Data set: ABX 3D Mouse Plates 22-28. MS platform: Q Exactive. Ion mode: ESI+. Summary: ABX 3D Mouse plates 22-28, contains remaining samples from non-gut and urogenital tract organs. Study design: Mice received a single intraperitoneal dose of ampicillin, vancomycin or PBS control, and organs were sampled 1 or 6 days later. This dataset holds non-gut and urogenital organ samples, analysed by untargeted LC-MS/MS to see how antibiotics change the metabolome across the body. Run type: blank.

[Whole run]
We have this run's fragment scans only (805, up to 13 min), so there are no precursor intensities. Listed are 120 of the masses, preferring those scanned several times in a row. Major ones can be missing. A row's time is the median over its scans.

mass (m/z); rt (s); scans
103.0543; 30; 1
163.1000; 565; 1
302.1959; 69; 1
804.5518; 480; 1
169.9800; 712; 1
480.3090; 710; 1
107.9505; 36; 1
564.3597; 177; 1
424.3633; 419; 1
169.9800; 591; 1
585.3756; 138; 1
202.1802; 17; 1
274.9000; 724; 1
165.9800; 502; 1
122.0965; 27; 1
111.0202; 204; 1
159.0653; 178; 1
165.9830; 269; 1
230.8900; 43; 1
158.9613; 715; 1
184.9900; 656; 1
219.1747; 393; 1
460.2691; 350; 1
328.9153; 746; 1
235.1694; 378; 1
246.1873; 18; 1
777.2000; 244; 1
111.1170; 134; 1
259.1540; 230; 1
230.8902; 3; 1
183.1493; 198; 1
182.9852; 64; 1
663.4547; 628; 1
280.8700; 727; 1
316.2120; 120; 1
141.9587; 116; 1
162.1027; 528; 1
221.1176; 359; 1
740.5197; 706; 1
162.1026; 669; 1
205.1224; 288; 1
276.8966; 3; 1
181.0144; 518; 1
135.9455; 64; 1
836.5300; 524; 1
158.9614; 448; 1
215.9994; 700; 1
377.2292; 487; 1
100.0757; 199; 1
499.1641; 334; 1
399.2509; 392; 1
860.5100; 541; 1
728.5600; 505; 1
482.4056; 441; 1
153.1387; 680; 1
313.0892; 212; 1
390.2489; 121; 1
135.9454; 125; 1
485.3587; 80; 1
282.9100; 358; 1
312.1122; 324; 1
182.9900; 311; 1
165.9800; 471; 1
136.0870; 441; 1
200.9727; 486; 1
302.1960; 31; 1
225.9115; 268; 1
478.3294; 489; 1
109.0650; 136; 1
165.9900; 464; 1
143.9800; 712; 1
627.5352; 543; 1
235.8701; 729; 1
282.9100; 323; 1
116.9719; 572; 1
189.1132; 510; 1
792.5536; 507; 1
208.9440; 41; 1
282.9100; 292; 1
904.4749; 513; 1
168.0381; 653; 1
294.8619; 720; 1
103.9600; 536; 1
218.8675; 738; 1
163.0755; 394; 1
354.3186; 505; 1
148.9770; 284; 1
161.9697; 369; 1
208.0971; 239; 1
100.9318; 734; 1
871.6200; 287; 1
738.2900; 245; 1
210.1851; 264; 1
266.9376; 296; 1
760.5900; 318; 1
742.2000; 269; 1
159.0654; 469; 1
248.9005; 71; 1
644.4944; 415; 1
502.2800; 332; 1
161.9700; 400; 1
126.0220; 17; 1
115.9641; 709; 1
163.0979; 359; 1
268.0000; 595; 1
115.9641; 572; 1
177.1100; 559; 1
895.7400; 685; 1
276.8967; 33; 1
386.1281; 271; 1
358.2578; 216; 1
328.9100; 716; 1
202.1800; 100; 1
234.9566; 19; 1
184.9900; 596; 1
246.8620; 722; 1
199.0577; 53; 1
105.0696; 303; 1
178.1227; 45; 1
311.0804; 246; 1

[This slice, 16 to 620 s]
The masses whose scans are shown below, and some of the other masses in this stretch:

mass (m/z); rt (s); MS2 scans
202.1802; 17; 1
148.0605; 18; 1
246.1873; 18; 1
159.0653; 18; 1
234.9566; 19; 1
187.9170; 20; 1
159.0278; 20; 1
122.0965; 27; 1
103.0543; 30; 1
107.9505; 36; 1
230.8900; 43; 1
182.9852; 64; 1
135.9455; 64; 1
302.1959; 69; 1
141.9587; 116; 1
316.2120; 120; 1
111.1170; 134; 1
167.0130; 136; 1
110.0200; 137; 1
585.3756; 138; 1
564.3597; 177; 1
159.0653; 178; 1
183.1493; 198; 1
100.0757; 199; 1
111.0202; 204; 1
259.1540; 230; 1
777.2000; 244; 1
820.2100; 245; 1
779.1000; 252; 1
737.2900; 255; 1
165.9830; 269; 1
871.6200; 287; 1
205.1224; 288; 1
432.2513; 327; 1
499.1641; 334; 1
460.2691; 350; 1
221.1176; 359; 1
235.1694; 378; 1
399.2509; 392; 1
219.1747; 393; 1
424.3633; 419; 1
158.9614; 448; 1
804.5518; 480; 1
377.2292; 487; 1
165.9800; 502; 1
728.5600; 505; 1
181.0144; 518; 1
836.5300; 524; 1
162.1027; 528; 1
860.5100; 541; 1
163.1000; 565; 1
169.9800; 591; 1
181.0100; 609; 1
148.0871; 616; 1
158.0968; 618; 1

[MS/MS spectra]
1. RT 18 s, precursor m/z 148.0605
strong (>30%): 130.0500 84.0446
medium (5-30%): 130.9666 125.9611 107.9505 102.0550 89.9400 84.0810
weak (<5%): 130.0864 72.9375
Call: [M+H]+ of C5H9NO4; best candidate, uncertain: glutamic acid, NC(CCC(=O)O)C(=O)O. This scan alone may not settle the call.
Assigned peaks:
84.0446 = C4H6NO+ (loss of CH2O2 + H2O)
102.0550 = C4H8NO2+ (loss of CH2O2)
130.0500 = C5H8NO3+ (loss of H2O)
Chance of each structure for C5H9NO4 [M+H]+:
glutamic acid, NC(CCC(=O)O)C(=O)O, p=0.66
4-amino-4-formyloxybutanoic acid, NC(CCC(=O)O)OC=O, p=0.05
none of these, p=0.29

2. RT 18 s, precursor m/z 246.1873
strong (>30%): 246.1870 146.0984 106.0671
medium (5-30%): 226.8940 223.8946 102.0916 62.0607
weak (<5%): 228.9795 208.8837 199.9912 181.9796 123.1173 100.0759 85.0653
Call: Small ions: 123.1173 C9H15+, 102.0916 C5H12NO+, 100.0759 C5H10NO+, 85.0653 C5H9O+, 62.0607 C2H8NO+. No formula scored well. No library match.

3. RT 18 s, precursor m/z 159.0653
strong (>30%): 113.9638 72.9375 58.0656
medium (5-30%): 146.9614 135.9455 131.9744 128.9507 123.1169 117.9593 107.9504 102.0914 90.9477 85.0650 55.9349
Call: Best ion formula, uncertain: C7H11O4+. This scan alone may not settle the call.

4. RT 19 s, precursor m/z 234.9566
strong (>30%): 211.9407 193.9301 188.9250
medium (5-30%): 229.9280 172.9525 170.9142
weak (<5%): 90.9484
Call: Reads as inorganic or metal-containing ion.

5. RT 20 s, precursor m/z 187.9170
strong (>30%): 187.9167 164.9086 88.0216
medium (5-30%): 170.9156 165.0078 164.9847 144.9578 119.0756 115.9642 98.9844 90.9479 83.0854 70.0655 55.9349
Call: Reads as inorganic or metal-containing ion.

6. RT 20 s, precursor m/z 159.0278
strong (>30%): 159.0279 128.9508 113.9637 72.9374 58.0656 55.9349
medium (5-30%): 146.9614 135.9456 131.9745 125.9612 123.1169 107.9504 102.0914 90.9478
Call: Reads as inorganic or metal-containing ion.

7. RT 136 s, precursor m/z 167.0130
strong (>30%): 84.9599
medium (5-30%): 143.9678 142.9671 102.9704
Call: Reads as inorganic or metal-containing ion.

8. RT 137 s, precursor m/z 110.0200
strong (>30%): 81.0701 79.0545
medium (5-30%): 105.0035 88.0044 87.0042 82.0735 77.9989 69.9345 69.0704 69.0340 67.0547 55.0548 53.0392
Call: Reads as inorganic or metal-containing ion. This scan alone may not settle the call.

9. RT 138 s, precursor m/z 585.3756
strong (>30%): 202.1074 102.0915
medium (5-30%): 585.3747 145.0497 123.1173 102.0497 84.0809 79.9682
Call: Best ion formula, uncertain: C30H53N2O9+.
Assigned peaks:
84.0809 = C5H10N+
102.0915 = C5H12NO+
123.1173 = C9H15+
145.0497 = C6H9O4+
202.1074 = C9H16NO4+
585.3747 = C30H53N2O9+ (precursor)
Chance of each structure for C30H52N2O9 [M+H]+:
CC1(C)CC(OC(=O)CCC(=O)OC2CC(C)(C)N(CCOC(=O)CCC(=O)O)C(C)(C)C2)CC(C)(C)N1CCO (in silico), p=0.10
none of these, p=0.90

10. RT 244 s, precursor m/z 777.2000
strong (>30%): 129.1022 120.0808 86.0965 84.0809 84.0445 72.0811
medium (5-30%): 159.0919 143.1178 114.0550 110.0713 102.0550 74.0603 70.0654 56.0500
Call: Small ions: 159.0919 C10H11N2+, 143.1178 C7H15N2O+, 129.1022 C6H13N2O+, 120.0808 C8H10N+, 114.0550 C5H8NO2+, 110.0713 C5H8N3+, 102.0550 C4H8NO2+, 86.0965 C5H12N+, 84.0809 C5H10N+, 84.0445 C4H6NO+, 74.0603 C3H8NO+, 72.0811 C4H10N+, 70.0654 C4H8N+, 56.0500 C3H6N+. No formula scored well. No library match.

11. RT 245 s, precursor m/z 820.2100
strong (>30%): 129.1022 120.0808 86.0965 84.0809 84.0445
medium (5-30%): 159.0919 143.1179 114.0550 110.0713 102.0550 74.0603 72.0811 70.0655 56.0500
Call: Small ions: 159.0919 C10H11N2+, 143.1179 C7H15N2O+, 129.1022 C6H13N2O+, 120.0808 C8H10N+, 114.0550 C5H8NO2+, 110.0713 C5H8N3+, 102.0550 C4H8NO2+, 86.0965 C5H12N+, 84.0809 C5H10N+, 84.0445 C4H6NO+, 74.0603 C3H8NO+, 72.0811 C4H10N+, 70.0655 C4H8N+, 56.0500 C3H6N+. No formula scored well. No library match.

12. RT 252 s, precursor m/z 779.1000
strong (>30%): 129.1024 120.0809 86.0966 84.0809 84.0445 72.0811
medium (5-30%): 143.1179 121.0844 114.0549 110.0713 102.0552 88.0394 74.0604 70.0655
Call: Small ions: 143.1179 C7H15N2O+, 129.1024 C6H13N2O+, 120.0809 C8H10N+, 114.0549 C5H8NO2+, 110.0713 C5H8N3+, 102.0552 C4H8NO2+, 88.0394 C3H6NO2+, 86.0966 C5H12N+, 84.0809 C5H10N+, 84.0445 C4H6NO+, 74.0604 C3H8NO+, 72.0811 C4H10N+, 70.0655 C4H8N+. No formula scored well. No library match.

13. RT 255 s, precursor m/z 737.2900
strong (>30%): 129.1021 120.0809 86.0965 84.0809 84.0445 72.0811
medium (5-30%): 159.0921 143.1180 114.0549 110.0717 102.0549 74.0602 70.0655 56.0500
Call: Small ions: 159.0921 C10H11N2+, 143.1180 C7H15N2O+, 129.1021 C6H13N2O+, 120.0809 C8H10N+, 114.0549 C5H8NO2+, 110.0717 C5H8N3+, 102.0549 C4H8NO2+, 86.0965 C5H12N+, 84.0809 C5H10N+, 84.0445 C4H6NO+, 74.0602 C3H8NO+, 72.0811 C4H10N+, 70.0655 C4H8N+, 56.0500 C3H6N+. No formula scored well. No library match.

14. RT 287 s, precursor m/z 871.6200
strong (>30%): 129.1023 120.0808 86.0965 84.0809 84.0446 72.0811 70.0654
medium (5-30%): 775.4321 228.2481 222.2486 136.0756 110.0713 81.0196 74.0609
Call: Small ions: 136.0756 C8H10NO+, 129.1023 C6H13N2O+, 120.0808 C8H10N+, 110.0713 C5H8N3+, 86.0965 C5H12N+, 84.0809 C5H10N+, 84.0446 C4H6NO+, 72.0811 C4H10N+, 70.0654 C4H8N+. No formula scored well. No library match.

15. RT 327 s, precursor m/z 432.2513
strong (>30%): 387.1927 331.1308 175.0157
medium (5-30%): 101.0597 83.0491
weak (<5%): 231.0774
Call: Mass differences fit C2H7N to 387.1927. Ranked ion formulas (unconfirmed): C21H39NO6P+, score 0.55. Under C21H39NO6P+: fragments: 387.1927 C19H32O6P+, 331.1308 C15H24O6P+, 231.0774 C10H16O4P+, 175.0157 C6H8O4P+, 101.0597 C5H9O2+, 83.0491 C5H7O+. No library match.

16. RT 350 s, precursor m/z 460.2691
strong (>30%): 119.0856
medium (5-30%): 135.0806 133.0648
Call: Ion C26H38NO6+, likely [M+NH4]+ of C26H34O6; structure open. This scan alone may not settle the call.
Assigned peaks:
119.0856 = C9H11+
133.0648 = C9H9O+
135.0806 = C9H11O+

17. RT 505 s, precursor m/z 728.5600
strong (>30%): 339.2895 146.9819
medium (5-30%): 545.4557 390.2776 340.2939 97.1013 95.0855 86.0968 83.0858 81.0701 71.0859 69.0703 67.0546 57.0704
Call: Ion C41H79NO7P+, likely [M+H]+ of C41H78NO7P; structure open.
Assigned peaks:
57.0704 = C4H9+
67.0546 = C5H7+
69.0703 = C5H9+
71.0859 = C5H11+
81.0701 = C6H9+
83.0858 = C6H11+
86.0968 = C5H12N+
95.0855 = C7H11+
97.1013 = C7H13+
339.2895 = C21H39O3+
390.2776 = C20H41NO4P+
545.4557 = C35H61O4+

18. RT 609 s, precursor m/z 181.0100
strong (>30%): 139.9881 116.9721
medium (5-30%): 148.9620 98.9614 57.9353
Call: Reads as inorganic or metal-containing ion.

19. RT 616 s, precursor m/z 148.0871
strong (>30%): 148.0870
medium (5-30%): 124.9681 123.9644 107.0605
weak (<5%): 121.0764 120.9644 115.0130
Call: Best ion formula, uncertain: C8H10N3+.

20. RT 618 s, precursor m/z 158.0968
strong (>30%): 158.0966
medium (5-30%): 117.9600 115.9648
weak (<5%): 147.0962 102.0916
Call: Reads as inorganic or metal-containing ion. This scan alone may not settle the call.

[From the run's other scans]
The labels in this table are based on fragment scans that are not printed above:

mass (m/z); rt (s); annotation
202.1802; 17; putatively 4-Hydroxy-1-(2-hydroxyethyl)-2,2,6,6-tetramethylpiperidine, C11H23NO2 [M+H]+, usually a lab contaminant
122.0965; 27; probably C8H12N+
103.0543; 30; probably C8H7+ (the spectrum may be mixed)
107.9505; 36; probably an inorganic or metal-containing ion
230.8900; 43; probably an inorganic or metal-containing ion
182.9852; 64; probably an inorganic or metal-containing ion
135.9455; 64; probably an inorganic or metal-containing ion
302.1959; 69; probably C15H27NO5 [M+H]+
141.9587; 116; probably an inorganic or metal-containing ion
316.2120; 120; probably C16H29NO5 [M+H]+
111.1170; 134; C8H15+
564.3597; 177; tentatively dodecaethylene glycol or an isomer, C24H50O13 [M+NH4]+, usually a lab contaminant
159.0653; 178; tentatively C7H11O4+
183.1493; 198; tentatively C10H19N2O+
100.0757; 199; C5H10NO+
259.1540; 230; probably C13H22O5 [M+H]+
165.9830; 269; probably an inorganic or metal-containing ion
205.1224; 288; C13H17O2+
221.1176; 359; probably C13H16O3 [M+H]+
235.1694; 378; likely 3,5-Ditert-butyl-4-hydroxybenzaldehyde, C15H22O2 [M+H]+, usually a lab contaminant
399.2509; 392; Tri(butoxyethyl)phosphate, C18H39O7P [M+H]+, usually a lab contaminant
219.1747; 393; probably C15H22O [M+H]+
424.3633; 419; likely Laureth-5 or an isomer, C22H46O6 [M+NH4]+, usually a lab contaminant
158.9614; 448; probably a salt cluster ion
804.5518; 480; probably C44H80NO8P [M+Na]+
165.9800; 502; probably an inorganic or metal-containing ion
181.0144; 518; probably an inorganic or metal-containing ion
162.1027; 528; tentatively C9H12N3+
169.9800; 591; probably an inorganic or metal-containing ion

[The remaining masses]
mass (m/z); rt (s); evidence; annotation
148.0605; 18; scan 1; tentatively glutamic acid, C5H9NO4 [M+H]+
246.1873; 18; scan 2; no label
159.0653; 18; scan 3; tentatively C7H11O4+
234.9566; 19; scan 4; probably an inorganic or metal-containing ion
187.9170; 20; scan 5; probably an inorganic or metal-containing ion
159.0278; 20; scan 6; probably an inorganic or metal-containing ion
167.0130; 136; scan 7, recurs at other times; probably an inorganic or metal-containing ion (perhaps background, or a peak's tail)
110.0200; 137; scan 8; probably an inorganic or metal-containing ion
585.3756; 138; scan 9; tentatively C30H53N2O9+
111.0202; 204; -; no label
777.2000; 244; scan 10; no label
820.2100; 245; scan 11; no label
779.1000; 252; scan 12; no label
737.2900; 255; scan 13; no label
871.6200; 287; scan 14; no label
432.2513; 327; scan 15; no label
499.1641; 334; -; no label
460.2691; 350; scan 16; probably C26H34O6 [M+NH4]+
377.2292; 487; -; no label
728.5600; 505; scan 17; probably C41H78NO7P [M+H]+
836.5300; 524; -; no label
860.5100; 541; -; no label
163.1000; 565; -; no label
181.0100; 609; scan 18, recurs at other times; probably an inorganic or metal-containing ion (perhaps background, or a peak's tail)
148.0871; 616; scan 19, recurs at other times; tentatively C8H10N3+ (perhaps background, or a peak's tail)
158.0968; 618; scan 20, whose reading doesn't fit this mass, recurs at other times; no label (perhaps background, or a peak's tail)